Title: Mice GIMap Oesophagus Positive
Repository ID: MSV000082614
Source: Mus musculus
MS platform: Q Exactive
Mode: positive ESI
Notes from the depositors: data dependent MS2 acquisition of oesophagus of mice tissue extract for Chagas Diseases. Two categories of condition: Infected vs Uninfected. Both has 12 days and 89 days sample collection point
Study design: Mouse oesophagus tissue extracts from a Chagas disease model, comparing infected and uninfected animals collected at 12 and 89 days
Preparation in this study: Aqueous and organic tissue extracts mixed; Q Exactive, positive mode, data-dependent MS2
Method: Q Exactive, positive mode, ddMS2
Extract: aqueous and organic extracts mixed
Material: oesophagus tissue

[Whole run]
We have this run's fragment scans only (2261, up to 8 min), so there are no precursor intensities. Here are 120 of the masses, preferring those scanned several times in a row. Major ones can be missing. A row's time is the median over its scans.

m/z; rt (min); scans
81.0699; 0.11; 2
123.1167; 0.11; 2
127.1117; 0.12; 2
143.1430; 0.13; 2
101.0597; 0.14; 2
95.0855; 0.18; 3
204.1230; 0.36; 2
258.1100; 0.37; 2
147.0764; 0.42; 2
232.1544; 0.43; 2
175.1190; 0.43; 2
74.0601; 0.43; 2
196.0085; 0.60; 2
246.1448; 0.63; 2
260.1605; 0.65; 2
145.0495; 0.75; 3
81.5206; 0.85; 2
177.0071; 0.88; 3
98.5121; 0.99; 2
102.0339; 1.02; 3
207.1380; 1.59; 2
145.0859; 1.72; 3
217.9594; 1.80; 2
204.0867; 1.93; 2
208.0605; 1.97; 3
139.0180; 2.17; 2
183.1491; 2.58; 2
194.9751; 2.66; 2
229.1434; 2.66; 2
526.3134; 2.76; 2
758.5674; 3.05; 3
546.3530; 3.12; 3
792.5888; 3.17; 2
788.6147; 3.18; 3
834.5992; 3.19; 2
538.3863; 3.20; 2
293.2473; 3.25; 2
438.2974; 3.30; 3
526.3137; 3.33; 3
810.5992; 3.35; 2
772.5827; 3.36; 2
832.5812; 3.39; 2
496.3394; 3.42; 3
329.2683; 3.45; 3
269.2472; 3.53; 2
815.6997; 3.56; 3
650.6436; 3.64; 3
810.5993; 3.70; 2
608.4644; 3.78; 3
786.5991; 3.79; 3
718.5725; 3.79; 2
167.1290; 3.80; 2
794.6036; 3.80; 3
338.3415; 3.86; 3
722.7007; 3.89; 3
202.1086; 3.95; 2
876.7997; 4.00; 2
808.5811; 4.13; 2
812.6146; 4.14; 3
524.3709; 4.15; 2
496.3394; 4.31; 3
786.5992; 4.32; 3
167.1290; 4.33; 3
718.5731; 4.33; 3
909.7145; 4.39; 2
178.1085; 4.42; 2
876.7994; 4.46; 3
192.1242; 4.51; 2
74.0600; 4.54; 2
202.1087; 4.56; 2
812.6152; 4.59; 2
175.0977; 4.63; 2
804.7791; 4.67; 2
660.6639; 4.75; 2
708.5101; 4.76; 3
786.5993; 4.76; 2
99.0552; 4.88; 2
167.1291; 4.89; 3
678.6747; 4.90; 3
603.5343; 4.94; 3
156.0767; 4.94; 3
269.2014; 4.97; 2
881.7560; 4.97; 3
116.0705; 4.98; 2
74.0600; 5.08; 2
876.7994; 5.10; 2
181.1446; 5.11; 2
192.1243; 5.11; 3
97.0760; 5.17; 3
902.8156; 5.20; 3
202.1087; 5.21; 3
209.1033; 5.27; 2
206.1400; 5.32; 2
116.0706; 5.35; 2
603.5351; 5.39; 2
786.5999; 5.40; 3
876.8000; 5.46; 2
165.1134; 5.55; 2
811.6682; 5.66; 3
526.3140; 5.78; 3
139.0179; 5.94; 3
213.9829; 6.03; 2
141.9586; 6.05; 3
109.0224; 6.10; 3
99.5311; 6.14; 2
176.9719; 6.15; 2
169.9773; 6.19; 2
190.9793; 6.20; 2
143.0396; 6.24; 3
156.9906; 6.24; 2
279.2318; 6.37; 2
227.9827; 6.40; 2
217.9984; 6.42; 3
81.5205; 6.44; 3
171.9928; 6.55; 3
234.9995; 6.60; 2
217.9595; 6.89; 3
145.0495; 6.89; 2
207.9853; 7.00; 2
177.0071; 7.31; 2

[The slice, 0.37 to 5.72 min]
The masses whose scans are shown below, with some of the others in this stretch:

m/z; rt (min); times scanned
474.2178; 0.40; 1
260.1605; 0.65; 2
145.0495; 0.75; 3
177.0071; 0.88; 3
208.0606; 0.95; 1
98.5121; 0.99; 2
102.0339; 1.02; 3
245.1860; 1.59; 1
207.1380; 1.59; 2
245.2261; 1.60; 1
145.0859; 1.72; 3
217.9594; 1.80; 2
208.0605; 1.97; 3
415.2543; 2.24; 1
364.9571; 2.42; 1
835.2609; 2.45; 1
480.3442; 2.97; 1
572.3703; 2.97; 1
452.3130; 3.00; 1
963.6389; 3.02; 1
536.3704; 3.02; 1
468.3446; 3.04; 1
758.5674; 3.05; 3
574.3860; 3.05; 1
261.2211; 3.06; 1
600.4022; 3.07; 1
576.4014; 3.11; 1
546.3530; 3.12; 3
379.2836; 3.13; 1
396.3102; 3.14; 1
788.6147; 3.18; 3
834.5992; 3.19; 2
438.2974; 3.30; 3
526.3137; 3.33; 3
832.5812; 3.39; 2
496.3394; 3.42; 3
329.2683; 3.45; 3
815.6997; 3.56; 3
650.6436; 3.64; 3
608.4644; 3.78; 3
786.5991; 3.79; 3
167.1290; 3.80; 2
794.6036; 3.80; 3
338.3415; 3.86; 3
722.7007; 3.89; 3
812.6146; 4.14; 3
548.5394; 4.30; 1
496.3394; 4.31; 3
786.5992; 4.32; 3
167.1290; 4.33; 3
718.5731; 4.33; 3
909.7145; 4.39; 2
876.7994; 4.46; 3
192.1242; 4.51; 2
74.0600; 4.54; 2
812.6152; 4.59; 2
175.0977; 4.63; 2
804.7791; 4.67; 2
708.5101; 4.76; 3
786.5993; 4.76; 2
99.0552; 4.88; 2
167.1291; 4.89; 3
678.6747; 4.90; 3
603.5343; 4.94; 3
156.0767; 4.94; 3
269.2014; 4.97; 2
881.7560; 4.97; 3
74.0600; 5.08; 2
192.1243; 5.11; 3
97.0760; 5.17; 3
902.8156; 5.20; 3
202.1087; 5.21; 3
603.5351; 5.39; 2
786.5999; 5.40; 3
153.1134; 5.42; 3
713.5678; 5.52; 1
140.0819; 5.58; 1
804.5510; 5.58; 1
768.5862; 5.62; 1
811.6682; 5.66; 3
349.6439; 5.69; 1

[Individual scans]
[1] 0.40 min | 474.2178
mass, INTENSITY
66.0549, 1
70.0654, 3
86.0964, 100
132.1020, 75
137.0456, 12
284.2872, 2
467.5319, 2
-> Low-mass fragments fit 137.0456 C5H5N4O+, 132.1020 C6H14NO2+, 86.0964 C5H12N+.

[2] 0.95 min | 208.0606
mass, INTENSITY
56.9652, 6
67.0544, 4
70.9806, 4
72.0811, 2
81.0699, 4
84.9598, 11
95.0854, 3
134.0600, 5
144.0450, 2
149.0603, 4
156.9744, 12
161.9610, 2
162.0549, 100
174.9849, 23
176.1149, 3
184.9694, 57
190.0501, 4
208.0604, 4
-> Ion C10H10NO4+, likely [M+H]+ of C10H9NO4; structure open. Some main peaks are unassigned, so the spectrum may be mixed.

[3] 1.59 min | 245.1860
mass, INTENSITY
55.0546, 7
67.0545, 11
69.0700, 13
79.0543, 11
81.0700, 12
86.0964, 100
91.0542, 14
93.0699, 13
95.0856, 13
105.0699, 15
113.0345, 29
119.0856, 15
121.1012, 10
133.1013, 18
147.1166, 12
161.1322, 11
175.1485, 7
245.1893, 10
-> Likely H-Leu-Ile-OH, CCC(C)C(NC(=O)C(N)CC(C)C)C(=O)O or a close isomer (C12H24N2O3, [M+H]+). Estimated probability 0.70. Class: Carboxylic acids and derivatives.
Fragment ions: 55.0546: C4H7+ | 67.0545: C5H7+ | 69.0700: C5H9+ | 79.0543: C6H7+ | 81.0700: C6H9+ | 86.0964: C5H12N+ | 91.0542: C7H7+ | 93.0699: C7H9+ | 95.0856: C7H11+ | 105.0699: C8H9+ | 113.0345: C4H5N2O2+ | 119.0856: C9H11+ | 121.1012: C9H13+ | 133.1013: C10H13+ | 147.1166: C11H15+
Candidates for C12H24N2O3 [M+H]+, with the chance of each: H-Leu-Ile-OH, CCC(C)C(NC(=O)C(N)CC(C)C)C(=O)O 0.08 | Leucylleucine, CC(C)CC(N)C(=O)NC(CC(C)C)C(=O)O 0.05 | H-Ile-Leu-OH, CCC(C)C(N)C(=O)NC(CC(C)C)C(=O)O 0.05 | Isoleucylisoleucine, CCC(C)C(N)C(=O)NC(C(=O)O)C(C)CC 0.04 | something else 0.78

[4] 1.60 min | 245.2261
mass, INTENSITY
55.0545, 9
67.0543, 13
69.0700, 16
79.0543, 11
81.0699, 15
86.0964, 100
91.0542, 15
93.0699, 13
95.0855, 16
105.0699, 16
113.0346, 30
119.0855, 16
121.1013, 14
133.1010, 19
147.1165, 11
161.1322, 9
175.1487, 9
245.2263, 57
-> Low-mass fragments fit 161.1322 C12H17+, 147.1165 C11H15+, 133.1010 C10H13+, 121.1013 C9H13+, 119.0855 C9H11+, 105.0699 C8H9+, 95.0855 C7H11+, 93.0699 C7H9+, 91.0542 C7H7+, 81.0699 C6H9+, 79.0543 C6H7+, 69.0700 C5H9+, 67.0543 C5H7+, 55.0545 C4H7+.

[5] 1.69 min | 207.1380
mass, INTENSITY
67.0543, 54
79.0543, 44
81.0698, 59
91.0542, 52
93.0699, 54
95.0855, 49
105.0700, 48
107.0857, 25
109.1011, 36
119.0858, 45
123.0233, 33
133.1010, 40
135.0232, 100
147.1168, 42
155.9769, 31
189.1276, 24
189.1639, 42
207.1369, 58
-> The ion is C13H19O2+. Estimated probability 0.99.
Fragment ions: 67.0543: C5H7+ | 79.0543: C6H7+ | 81.0698: C6H9+ | 91.0542: C7H7+ | 93.0699: C7H9+ | 95.0855: C7H11+ | 105.0700: C8H9+ | 107.0857: C8H11+ | 109.1011: C8H13+ loss of C5H6O2 | 119.0858: C9H11+ loss of C4H8O2 | 133.1010: C10H13+ loss of C3H6O2 | 147.1168: C11H15+ loss of C2H4O2 | 189.1276: C13H17O+ loss of H2O | 207.1369: C13H19O2+ precursor

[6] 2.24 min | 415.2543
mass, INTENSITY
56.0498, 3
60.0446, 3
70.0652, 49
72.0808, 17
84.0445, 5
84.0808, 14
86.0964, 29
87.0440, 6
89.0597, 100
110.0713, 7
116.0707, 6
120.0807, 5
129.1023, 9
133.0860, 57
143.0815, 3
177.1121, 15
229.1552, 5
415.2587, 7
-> Low-mass fragments fit 133.0860 C6H13O3+, 129.1023 C6H13N2O+, 116.0707 C5H10NO2+, 110.0713 C5H8N3+, 89.0597 C4H9O2+, 87.0440 C4H7O2+, 86.0964 C5H12N+, 84.0808 C5H10N+, 84.0445 C4H6NO+, 72.0808 C4H10N+, 70.0652 C4H8N+. Candidate ion formulas, none certain: C19H35N4O6+ 0.47.

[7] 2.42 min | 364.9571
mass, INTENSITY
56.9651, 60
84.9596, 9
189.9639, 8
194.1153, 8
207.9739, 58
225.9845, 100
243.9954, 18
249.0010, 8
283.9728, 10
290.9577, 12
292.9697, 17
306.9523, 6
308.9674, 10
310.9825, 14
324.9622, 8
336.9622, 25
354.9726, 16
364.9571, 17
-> Reads as inorganic or metal-containing ion. Estimated probability 0.80.

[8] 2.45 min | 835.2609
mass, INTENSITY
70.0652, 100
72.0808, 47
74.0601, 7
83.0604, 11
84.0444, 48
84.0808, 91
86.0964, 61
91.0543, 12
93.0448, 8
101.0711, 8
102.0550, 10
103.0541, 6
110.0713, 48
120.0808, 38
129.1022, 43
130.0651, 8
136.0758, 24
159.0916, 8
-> Low-mass fragments fit 159.0916 C10H11N2+, 136.0758 C8H10NO+, 130.0651 C9H8N+, 129.1022 C6H13N2O+, 120.0808 C8H10N+, 110.0713 C5H8N3+, 103.0541 C8H7+, 102.0550 C4H8NO2+, 101.0711 C4H9N2O+, 93.0448 C5H5N2+, 91.0543 C7H7+, 86.0964 C5H12N+, 84.0808 C5H10N+, 84.0444 C4H6NO+, 83.0604 C4H7N2+, 74.0601 C3H8NO+, 72.0808 C4H10N+, 70.0652 C4H8N+.

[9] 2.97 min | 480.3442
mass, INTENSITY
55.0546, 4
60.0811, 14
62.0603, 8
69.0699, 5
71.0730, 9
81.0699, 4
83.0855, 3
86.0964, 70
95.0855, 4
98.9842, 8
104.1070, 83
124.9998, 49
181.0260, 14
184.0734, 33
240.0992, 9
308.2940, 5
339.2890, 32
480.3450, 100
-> The ion is C24H51NO6P+. Estimated probability 1.00. Class: Glycerophospholipids.
Fragment ions: 55.0546: C4H7+ | 60.0811: C3H10N+ | 62.0603: C2H8NO+ | 69.0699: C5H9+ | 81.0699: C6H9+ | 86.0964: C5H12N+ | 95.0855: C7H11+ | 98.9842: H4O4P+ | 104.1070: C5H14NO+ | 124.9998: C2H6O4P+ | 181.0260: C5H10O5P+ | 184.0734: C5H15NO4P+ | 240.0992: C8H19NO5P+ | 308.2940: C20H38NO+ | 339.2890: C21H39O3+ | 480.3450: C24H51NO6P+ precursor

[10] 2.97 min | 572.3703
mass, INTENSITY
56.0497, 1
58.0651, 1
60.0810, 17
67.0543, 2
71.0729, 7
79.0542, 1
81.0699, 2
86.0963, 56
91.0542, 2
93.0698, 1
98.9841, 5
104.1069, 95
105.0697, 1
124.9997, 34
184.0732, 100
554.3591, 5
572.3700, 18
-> The ion is C28H56NNaO7P+. Another ion of the same compound would help confirm this. Estimated probability 0.95.
Fragment ions: 60.0810: C3H10N+ | 86.0963: C5H12N+ | 104.1069: C5H14NO+ | 554.3591: C28H54NNaO6P+ loss of H2O | 572.3700: C28H56NNaO7P+ precursor

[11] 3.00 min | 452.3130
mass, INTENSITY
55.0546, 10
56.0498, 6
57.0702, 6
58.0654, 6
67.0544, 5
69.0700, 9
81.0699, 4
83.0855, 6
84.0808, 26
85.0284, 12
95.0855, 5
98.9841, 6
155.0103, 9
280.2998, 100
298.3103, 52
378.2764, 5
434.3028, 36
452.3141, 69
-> [M+H]+ of LPE O-17:1, C22H46NO6P. Estimated probability 0.97.
Fragment ions: 55.0546: C4H7+ | 56.0498: C3H6N+ | 57.0702: C4H9+ | 58.0654: C3H8N+ | 67.0544: C5H7+ | 69.0700: C5H9+ | 83.0855: C6H11+ | 84.0808: C5H10N+ | 85.0284: C4H5O2+ | 95.0855: C7H11+ | 98.9841: H4O4P+ | 155.0103: C3H8O5P+ | 280.2998: C19H38N+ | 298.3103: C19H40NO+ | 378.2764: C19H41NO4P+ loss of C3H6O2 | 434.3028: C22H45NO5P+ loss of H2O | 452.3141: C22H47NO6P+ precursor

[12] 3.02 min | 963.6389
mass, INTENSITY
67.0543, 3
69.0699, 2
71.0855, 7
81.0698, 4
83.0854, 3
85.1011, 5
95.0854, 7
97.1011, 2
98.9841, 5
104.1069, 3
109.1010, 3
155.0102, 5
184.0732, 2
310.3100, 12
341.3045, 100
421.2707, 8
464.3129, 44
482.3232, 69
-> The ion is C46H97N2O14P2+. Estimated probability 0.96.
Fragment ions: 71.0855: C5H11+ | 81.0698: C6H9+ | 85.1011: C6H13+ | 95.0854: C7H11+ | 98.9841: H4O4P+ | 155.0102: C3H8O5P+ | 310.3100: C20H40NO+ | 341.3045: C21H41O3+ | 464.3129: C23H47NO6P+ | 482.3232: C23H49NO7P+

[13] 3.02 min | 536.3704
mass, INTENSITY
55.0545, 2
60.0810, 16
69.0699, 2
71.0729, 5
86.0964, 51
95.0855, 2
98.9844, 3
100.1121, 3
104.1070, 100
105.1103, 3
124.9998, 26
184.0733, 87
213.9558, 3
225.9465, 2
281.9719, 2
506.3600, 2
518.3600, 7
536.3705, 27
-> lysophosphatidylcholine; LPC 19:1; C27H54NO7P; [M+H]+.
Fragment ions: 60.0810: C3H10N+ | 86.0964: C5H12N+ | 104.1070: C5H14NO+ | 124.9998: C2H6O4P+ | 184.0733: C5H15NO4P+ | 518.3600: C27H53NO6P+ loss of H2O | 536.3705: C27H55NO7P+ precursor

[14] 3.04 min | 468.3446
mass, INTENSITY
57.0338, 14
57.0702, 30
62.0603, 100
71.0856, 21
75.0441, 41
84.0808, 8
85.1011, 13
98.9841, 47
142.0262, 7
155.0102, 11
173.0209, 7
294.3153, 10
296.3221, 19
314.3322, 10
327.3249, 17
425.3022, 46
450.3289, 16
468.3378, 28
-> The ion is C23H51NO6P+. Estimated probability 1.00. Class: Glycerophospholipids.
Fragment ions: 57.0338: C3H5O+ | 57.0702: C4H9+ | 62.0603: C2H8NO+ | 71.0856: C5H11+ | 75.0441: C3H7O2+ | 84.0808: C5H10N+ | 85.1011: C6H13+ | 98.9841: H4O4P+ | 142.0262: C2H9NO4P+ | 155.0102: C3H8O5P+ | 173.0209: C3H10O6P+ | 294.3153: C20H40N+ | 327.3249: C21H43O2+ | 425.3022: C21H46O6P+ loss of C2H5N

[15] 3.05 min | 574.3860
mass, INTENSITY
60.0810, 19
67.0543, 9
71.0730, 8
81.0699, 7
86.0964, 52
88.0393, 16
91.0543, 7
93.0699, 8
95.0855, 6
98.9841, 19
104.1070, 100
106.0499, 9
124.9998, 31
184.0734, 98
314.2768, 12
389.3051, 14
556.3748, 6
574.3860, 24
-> [M+H]+ of LPC 22:3, C30H56NO7P (rule-based lipid annotation).
Fragment ions: 60.0810: C3H10N+ | 67.0543: C5H7+ | 81.0699: C6H9+ | 86.0964: C5H12N+ | 88.0393: C3H6NO2+ | 91.0543: C7H7+ | 93.0699: C7H9+ | 95.0855: C7H11+ | 98.9841: H4O4P+ | 104.1070: C5H14NO+ | 106.0499: C3H8NO3+ | 124.9998: C2H6O4P+ | 184.0734: C5H15NO4P+ | 389.3051: C25H41O3+ | 556.3748: C30H55NO6P+ loss of H2O | 574.3860: C30H57NO7P+ precursor

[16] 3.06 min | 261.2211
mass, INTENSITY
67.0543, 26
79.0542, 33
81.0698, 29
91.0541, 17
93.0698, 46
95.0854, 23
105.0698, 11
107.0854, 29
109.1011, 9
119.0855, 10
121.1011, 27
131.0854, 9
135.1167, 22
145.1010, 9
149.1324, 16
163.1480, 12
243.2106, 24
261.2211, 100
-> The ion is C18H29O+. Estimated probability 1.00.
Fragment ions: 67.0543: C5H7+ | 79.0542: C6H7+ | 81.0698: C6H9+ | 91.0541: C7H7+ | 93.0698: C7H9+ | 95.0854: C7H11+ | 105.0698: C8H9+ | 107.0854: C8H11+ | 109.1011: C8H13+ | 119.0855: C9H11+ | 121.1011: C9H13+ | 131.0854: C10H11+ | 135.1167: C10H15+ | 145.1010: C11H13+ | 149.1324: C11H17+ | 163.1480: C12H19+ loss of C6H10O | 243.2106: C18H27+ loss of H2O | 261.2211: C18H29O+ precursor

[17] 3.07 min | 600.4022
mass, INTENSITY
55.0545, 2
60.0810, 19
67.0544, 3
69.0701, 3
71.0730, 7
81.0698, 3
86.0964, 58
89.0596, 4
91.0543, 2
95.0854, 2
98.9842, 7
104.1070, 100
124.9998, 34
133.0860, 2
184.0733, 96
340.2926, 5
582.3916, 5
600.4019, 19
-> LPC 24:4, C32H58NO7P, [M+H]+; lysophosphatidylcholine by its class-specific fragments.
Fragment ions: 60.0810: C3H10N+ | 86.0964: C5H12N+ | 98.9842: H4O4P+ | 104.1070: C5H14NO+ | 124.9998: C2H6O4P+ | 184.0733: C5H15NO4P+ | 582.3916: C32H57NO6P+ loss of H2O | 600.4019: C32H59NO7P+ precursor

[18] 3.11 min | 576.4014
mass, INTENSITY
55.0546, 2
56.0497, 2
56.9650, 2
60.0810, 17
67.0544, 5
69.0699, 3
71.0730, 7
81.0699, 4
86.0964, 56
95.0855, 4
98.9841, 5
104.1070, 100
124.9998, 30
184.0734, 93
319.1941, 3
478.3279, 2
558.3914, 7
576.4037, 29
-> lysophosphatidylcholine; LPC 22:2; C30H58NO7P; [M+H]+.
Fragment ions: 60.0810: C3H10N+ | 67.0544: C5H7+ | 86.0964: C5H12N+ | 98.9841: H4O4P+ | 104.1070: C5H14NO+ | 124.9998: C2H6O4P+ | 184.0734: C5H15NO4P+ | 558.3914: C30H57NO6P+ loss of H2O | 576.4037: C30H59NO7P+ precursor

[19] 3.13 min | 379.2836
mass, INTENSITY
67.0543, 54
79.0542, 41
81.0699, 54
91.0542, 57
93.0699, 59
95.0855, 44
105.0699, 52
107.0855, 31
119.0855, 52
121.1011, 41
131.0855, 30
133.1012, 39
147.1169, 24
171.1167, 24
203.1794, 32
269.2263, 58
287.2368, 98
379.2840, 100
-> The ion is C23H39O4+. Estimated probability 1.00. Class: Glycerolipids.
Fragment ions: 67.0543: C5H7+ | 79.0542: C6H7+ | 81.0699: C6H9+ | 91.0542: C7H7+ | 93.0699: C7H9+ | 95.0855: C7H11+ | 105.0699: C8H9+ | 107.0855: C8H11+ | 119.0855: C9H11+ | 121.1011: C9H13+ | 131.0855: C10H11+ | 133.1012: C10H13+ | 147.1169: C11H15+ | 171.1167: C13H15+ | 203.1794: C15H23+ | 269.2263: C20H29+ | 287.2368: C20H31O+ loss of C3H8O3 | 379.2840: C23H39O4+ precursor

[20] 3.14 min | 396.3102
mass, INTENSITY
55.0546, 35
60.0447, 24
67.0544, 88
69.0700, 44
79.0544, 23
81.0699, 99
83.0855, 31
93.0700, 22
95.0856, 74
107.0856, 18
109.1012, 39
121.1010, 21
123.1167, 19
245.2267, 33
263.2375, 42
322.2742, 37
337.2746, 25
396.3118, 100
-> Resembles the [M+H-H2O]+ spectrum of MG 18:1 (m/z 339.2894); the precursor differs by +C2H3NO. That gives C23H42NO4+. Treat the relationship as a lead only.
Fragment ions: 55.0546: C4H7+ | 67.0544: C5H7+ | 69.0700: C5H9+ | 79.0544: C6H7+ | 81.0699: C6H9+ | 83.0855: C6H11+ | 93.0700: C7H9+ | 95.0856: C7H11+ | 107.0856: C8H11+ | 109.1012: C8H13+ | 121.1010: C9H13+ | 123.1167: C9H15+ | 322.2742: C20H36NO2+ loss of C3H6O2 | 396.3118: C23H42NO4+ precursor

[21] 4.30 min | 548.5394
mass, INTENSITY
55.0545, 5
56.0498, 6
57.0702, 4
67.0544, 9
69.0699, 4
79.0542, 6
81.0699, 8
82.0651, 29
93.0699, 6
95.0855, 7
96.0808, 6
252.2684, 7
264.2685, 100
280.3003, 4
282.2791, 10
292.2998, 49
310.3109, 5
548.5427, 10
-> ceramide; Cer 36:1;O2; C36H71NO3; [M+H-H2O]+.
Fragment ions: 55.0545: C4H7+ | 56.0498: C3H6N+ | 57.0702: C4H9+ | 67.0544: C5H7+ | 79.0542: C6H7+ | 81.0699: C6H9+ | 82.0651: C5H8N+ | 93.0699: C7H9+ | 95.0855: C7H11+ | 96.0808: C6H10N+ | 252.2684: C17H34N+ | 264.2685: C18H34N+ | 282.2791: C18H36NO+ | 292.2998: C20H38N+ | 310.3109: C20H40NO+ | 548.5427: C36H70NO2+ precursor

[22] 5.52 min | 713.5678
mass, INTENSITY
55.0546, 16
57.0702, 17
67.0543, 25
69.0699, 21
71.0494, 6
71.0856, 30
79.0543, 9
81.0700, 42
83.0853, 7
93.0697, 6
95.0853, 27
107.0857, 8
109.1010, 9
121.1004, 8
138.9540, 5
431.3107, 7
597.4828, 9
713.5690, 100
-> Ion C43H78NaO6+, likely [M+Na]+ of C43H78O6; structure open. Estimated probability 0.88. Class: Glycerolipids.
Fragment ions: 55.0546: C4H7+ | 57.0702: C4H9+ | 67.0543: C5H7+ | 69.0699: C5H9+ | 71.0494: C4H7O+ | 71.0856: C5H11+ | 79.0543: C6H7+ | 81.0700: C6H9+ | 83.0853: C6H11+ | 93.0697: C7H9+ | 95.0853: C7H11+ | 107.0857: C8H11+ | 109.1010: C8H13+ | 121.1004: C9H13+ | 713.5690: C43H78NaO6+ precursor

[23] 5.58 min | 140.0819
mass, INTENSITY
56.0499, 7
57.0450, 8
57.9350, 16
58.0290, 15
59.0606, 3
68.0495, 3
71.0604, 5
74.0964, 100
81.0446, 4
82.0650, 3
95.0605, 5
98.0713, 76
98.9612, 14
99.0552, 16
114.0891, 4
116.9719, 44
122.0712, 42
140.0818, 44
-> Ion C6H10N3O+, likely [M+H]+ of C6H9N3O; structure open.

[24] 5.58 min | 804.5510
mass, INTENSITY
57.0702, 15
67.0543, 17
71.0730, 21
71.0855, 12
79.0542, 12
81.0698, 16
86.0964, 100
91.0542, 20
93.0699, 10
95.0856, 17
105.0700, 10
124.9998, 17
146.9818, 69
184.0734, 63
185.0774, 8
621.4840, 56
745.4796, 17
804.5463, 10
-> Ion C44H80NNaO8P+, likely [M+Na]+ of C44H80NO8P; structure open. Estimated probability 0.74. Class: Glycerophospholipids.
Fragment ions: 57.0702: C4H9+ | 67.0543: C5H7+ | 71.0855: C5H11+ | 79.0542: C6H7+ | 81.0698: C6H9+ | 86.0964: C5H12N+ | 91.0542: C7H7+ | 93.0699: C7H9+ | 95.0856: C7H11+ | 105.0700: C8H9+ | 146.9818: C2H5NaO4P+ | 745.4796: C41H71NaO8P+ loss of C3H9N | 804.5463: C44H80NNaO8P+ precursor

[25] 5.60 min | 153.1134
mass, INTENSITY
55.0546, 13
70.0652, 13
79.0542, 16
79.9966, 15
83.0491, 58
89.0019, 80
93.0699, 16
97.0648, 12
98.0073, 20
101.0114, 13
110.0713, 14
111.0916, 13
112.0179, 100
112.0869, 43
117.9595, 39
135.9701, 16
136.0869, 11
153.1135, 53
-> Best ion formula, uncertain: C7H13N4+.

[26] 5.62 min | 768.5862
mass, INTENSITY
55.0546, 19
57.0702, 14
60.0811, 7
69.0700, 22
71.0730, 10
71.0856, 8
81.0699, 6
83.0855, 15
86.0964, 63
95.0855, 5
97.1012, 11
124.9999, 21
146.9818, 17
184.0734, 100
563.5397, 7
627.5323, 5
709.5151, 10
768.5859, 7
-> Best ion formula, uncertain: C44H83NO7P+. Estimated probability 0.85. Class: Glycerophospholipids.
Fragment ions: 55.0546: C4H7+ | 57.0702: C4H9+ | 60.0811: C3H10N+ | 69.0700: C5H9+ | 71.0856: C5H11+ | 81.0699: C6H9+ | 83.0855: C6H11+ | 86.0964: C5H12N+ | 95.0855: C7H11+ | 97.1012: C7H13+ | 124.9999: C2H6O4P+ | 184.0734: C5H15NO4P+ | 563.5397: C37H71O3+ | 627.5323: C41H71O4+ | 709.5151: C41H74O7P+ loss of C3H9N | 768.5859: C44H83NO7P+ precursor

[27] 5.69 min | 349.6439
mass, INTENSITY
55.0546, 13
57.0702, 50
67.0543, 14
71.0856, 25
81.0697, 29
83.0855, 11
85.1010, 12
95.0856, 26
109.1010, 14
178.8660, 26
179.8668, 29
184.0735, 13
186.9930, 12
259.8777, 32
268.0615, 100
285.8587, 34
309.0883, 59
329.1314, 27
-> Low-mass fragments fit 109.1010 C8H13+, 95.0856 C7H11+, 85.1010 C6H13+, 83.0855 C6H11+, 81.0697 C6H9+, 71.0856 C5H11+, 67.0543 C5H7+, 57.0702 C4H9+, 55.0546 C4H7+.

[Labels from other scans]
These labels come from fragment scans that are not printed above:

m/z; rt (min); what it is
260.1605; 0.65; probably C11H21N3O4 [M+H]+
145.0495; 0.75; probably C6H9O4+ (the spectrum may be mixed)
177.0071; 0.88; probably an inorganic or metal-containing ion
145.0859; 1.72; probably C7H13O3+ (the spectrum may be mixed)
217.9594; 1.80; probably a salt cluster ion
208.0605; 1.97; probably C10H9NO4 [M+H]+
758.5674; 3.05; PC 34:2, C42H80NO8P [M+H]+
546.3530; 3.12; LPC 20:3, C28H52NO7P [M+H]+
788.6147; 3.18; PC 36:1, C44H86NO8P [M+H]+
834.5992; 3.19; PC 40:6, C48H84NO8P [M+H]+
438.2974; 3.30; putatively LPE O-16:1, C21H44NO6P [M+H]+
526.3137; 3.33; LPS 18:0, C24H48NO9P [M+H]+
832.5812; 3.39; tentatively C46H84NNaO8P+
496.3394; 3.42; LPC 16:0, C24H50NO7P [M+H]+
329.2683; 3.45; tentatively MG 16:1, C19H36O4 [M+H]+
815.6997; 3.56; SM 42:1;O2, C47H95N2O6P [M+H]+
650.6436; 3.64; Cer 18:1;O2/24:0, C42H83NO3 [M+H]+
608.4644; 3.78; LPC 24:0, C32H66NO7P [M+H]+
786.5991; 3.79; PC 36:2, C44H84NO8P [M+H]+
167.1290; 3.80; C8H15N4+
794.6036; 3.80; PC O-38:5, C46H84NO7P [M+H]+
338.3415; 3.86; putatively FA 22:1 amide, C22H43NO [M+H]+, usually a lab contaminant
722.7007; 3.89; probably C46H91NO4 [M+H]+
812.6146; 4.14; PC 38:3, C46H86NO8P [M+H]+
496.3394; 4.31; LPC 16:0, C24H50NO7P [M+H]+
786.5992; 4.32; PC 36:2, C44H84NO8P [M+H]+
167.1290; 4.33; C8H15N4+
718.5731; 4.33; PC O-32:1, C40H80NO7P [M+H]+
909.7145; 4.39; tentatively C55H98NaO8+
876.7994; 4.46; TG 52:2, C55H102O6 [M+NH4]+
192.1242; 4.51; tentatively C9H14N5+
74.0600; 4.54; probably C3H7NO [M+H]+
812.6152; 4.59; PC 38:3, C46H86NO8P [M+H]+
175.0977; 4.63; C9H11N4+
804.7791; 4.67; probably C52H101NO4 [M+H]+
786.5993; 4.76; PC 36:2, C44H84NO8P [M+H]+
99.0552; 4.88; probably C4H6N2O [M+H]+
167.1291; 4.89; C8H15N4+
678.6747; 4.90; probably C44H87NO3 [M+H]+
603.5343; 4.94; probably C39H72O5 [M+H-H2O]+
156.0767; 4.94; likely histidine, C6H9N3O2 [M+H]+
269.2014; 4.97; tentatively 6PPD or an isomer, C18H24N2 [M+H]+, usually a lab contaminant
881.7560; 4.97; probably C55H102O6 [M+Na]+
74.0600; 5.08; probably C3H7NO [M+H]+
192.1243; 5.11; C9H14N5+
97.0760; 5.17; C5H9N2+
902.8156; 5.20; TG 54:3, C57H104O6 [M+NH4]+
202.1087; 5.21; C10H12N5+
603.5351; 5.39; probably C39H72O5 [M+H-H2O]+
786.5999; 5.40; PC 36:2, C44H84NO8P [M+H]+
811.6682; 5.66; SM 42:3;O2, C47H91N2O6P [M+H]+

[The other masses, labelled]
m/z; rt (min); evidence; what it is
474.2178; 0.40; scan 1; unassigned
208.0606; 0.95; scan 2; probably C10H9NO4 [M+H]+ (the spectrum may be mixed)
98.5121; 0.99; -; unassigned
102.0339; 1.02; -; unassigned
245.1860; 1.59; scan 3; likely H-Leu-Ile-OH or an isomer, C12H24N2O3 [M+H]+
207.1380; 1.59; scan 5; C13H19O2+
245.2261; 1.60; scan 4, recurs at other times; unassigned (perhaps background, or a peak's tail)
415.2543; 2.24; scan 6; unassigned
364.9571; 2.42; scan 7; probably an inorganic or metal-containing ion
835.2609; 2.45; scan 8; unassigned
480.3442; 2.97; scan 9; C24H51NO6P+
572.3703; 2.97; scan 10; probably C28H56NNaO7P+
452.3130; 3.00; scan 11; LPE O-17:1, C22H46NO6P [M+H]+
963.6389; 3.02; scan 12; C46H97N2O14P2+
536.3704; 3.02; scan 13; LPC 19:1, C27H54NO7P [M+H]+
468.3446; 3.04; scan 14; C23H51NO6P+
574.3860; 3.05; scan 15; LPC 22:3, C30H56NO7P [M+H]+
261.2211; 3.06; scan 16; C18H29O+
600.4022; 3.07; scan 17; LPC 24:4, C32H58NO7P [M+H]+
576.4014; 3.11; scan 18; LPC 22:2, C30H58NO7P [M+H]+
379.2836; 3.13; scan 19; C23H39O4+
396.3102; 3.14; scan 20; C23H42NO4+
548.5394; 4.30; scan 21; Cer 36:1;O2, C36H71NO3 [M+H-H2O]+
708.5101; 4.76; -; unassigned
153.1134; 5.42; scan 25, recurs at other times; tentatively C7H13N4+ (perhaps background, or a peak's tail)
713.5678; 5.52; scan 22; probably C43H78O6 [M+Na]+
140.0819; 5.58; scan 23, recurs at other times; probably C6H9N3O [M+H]+ (perhaps background, or a peak's tail)
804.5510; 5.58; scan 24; probably C44H80NO8P [M+Na]+
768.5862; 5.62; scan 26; tentatively C44H83NO7P+
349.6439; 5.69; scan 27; unassigned